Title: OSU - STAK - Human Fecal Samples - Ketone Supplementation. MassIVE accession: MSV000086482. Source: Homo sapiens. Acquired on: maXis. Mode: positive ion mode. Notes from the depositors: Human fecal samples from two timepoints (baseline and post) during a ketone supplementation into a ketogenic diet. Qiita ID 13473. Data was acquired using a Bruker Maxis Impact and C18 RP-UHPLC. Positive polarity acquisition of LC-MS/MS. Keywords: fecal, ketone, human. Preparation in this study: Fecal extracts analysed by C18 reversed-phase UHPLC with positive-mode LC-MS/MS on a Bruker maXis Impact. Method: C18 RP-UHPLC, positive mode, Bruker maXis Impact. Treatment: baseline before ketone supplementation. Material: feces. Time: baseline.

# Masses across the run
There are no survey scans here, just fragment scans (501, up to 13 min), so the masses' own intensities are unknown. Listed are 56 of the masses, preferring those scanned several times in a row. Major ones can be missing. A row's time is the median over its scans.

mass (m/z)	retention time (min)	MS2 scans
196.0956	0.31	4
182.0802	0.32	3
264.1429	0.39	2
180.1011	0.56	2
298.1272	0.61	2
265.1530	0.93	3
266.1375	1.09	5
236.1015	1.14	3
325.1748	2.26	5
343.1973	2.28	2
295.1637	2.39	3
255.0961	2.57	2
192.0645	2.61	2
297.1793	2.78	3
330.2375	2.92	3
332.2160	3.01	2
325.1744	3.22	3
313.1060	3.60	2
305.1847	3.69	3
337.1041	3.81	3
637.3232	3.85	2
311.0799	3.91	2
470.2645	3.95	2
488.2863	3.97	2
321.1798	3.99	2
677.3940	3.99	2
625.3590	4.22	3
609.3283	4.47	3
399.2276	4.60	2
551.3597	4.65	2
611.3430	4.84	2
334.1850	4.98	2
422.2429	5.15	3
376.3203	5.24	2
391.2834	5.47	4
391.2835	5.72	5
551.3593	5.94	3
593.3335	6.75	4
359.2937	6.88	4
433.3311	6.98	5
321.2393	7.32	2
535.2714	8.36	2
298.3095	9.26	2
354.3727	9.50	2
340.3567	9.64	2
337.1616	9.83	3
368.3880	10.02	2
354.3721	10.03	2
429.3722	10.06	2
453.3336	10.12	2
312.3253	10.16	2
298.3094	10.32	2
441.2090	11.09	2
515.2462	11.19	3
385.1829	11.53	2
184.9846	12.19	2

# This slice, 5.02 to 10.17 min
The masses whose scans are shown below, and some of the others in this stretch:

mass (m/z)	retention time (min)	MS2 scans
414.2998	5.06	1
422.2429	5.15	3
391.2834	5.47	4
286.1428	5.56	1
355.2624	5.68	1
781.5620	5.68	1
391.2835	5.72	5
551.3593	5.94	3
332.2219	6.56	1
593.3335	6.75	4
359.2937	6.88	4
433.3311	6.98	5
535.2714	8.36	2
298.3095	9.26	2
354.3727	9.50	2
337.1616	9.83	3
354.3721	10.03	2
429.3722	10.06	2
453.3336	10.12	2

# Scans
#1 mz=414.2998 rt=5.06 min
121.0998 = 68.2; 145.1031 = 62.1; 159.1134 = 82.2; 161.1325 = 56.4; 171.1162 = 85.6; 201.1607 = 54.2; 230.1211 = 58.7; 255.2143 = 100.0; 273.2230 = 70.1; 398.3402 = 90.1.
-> Ion formula probably C26H40NO3+. Some main peaks are unassigned, so the spectrum may be mixed.

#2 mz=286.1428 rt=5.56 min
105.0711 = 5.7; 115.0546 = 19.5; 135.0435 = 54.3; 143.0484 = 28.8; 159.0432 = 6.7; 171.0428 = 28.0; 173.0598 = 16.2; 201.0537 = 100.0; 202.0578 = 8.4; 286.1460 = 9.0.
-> [M+H]+, C17H19NO3, O=C(C=CC=Cc1ccc2c(c1)OCO2)N1CCCCC1, Piperine [level 2]. Class: Alkaloids and derivatives.
Assigned peaks:
- 115.0546 = C9H7+ (loss of C8H13NO3)
- 135.0435 = C8H7O2+ (loss of C9H13NO)
- 143.0484 = C10H7O+ (loss of C7H13NO2)
- 159.0432 = C10H7O2+ (loss of C7H13NO)
- 171.0428 = C11H7O2+ (loss of C6H13NO)
- 173.0598 = C11H9O2+ (*C=CC=Cc1ccc2c(c1)OCO2)
- 201.0537 = C12H9O3+ (*C(=O)C=CC=Cc1ccc2c(c1)OCO2)
- 286.1460 = C17H20NO3+ precursor

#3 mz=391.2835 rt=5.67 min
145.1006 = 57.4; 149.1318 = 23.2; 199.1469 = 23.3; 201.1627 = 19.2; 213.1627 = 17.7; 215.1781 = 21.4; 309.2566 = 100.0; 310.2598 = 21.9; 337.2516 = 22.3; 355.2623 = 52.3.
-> Level 2: 12-Ketolithocholic acid | C24H38O4 | [M+H]+ | CC(CCC(=O)O)C1CCC2C3CCC4CC(O)CCC4(C)C3CC(=O)C12C. Compound class: Lipids and lipid-like molecules / Steroids and steroid derivatives.
Assigned peaks:
- 145.1006 = C11H13+
- 149.1318 = C11H17+
- 199.1469 = C15H19+ (loss of C9H20O4)
- 201.1627 = C15H21+ (loss of C9H18O4)
- 213.1627 = C16H21+ (loss of C8H18O4)
- 215.1781 = C16H23+ (loss of C8H16O4)
- 309.2566 = C23H33+
- 337.2516 = C24H33O+ (loss of 3 H2O)
- 355.2623 = C24H35O2+ (loss of 2 H2O)

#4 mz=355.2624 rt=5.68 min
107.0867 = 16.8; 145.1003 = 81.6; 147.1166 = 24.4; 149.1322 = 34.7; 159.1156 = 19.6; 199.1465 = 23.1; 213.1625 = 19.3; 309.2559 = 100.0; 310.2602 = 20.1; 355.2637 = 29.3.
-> Appears at about the same time as scan 3, and the two masses fit one molecule, C24H38O4, as [M+H]+ there and [M+H-2H2O]+ here. That would make the ion C24H35O2+.
Assigned peaks:
- 145.1003 = C11H13+
- 147.1166 = C11H15+
- 149.1322 = C11H17+
- 159.1156 = C12H15+ (loss of C12H20O2)
- 199.1465 = C15H19+ (loss of C9H16O2)
- 213.1625 = C16H21+ (loss of C8H14O2)
- 309.2559 = C23H33+ (loss of CH2O2)
- 355.2637 = C24H35O2+ precursor

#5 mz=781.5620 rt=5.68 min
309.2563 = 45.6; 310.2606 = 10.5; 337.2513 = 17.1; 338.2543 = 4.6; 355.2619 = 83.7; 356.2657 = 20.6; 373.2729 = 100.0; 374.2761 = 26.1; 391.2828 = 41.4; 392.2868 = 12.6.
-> Comes out with scan 3, and the two masses fit one molecule, C24H38O4, as [M+H]+ there and [2M+H]+ here. The ion is then C48H77O8+.
Assigned peaks:
- 309.2563 = C23H33+
- 337.2513 = C24H33O+
- 355.2619 = C24H35O2+
- 373.2729 = C24H37O3+
- 391.2828 = C24H39O4+

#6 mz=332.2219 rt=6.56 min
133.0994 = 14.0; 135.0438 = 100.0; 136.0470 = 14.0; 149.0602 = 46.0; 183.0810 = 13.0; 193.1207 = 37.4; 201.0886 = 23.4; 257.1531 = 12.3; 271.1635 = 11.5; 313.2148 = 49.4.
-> Ion formula probably C20H30NO3+. Estimated probability 0.52.
Assigned peaks:
- 135.0438 = C8H7O2+ (loss of C12H23NO)
- 149.0602 = C9H9O2+ (loss of C11H21NO)
- 193.1207 = C12H17O2+ (loss of C8H13NO)
- 257.1531 = C17H21O2+ (loss of C3H9NO)

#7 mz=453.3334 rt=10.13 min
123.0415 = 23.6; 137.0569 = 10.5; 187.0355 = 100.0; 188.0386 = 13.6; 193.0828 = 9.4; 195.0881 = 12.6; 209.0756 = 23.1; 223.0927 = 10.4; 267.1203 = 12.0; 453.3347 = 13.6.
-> Formula: undetermined. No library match.

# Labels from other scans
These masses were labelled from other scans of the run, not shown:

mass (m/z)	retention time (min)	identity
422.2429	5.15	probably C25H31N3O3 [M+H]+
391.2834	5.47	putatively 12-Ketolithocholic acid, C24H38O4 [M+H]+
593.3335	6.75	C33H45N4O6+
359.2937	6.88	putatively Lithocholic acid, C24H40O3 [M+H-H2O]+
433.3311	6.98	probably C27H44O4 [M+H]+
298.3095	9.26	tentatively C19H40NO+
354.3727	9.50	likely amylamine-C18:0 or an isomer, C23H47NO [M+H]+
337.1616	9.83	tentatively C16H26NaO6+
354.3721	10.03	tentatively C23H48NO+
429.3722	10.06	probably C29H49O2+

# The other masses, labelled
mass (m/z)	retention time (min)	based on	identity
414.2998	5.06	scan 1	tentatively C26H40NO3+ (the spectrum may be mixed)
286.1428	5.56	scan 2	putatively Piperine, C17H19NO3 [M+H]+
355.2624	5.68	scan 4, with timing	probably [M+H-2H2O]+ of the molecule that gives 391.2835 (putatively 12-Ketolithocholic acid)
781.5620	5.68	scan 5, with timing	probably [2M+H]+ of the molecule that gives 391.2835 (putatively 12-Ketolithocholic acid)
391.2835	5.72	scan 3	putatively 12-Ketolithocholic acid, C24H38O4 [M+H]+
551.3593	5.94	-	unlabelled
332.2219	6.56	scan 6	tentatively C20H30NO3+
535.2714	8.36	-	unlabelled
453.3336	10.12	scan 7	unlabelled

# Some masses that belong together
- At 5.72 min, 3 masses probably come from one molecule, putatively 12-Ketolithocholic acid (C24H38O4): 391.2835 [M+H]+, 355.2624 [M+H-2H2O]+ and 781.5620 [2M+H]+.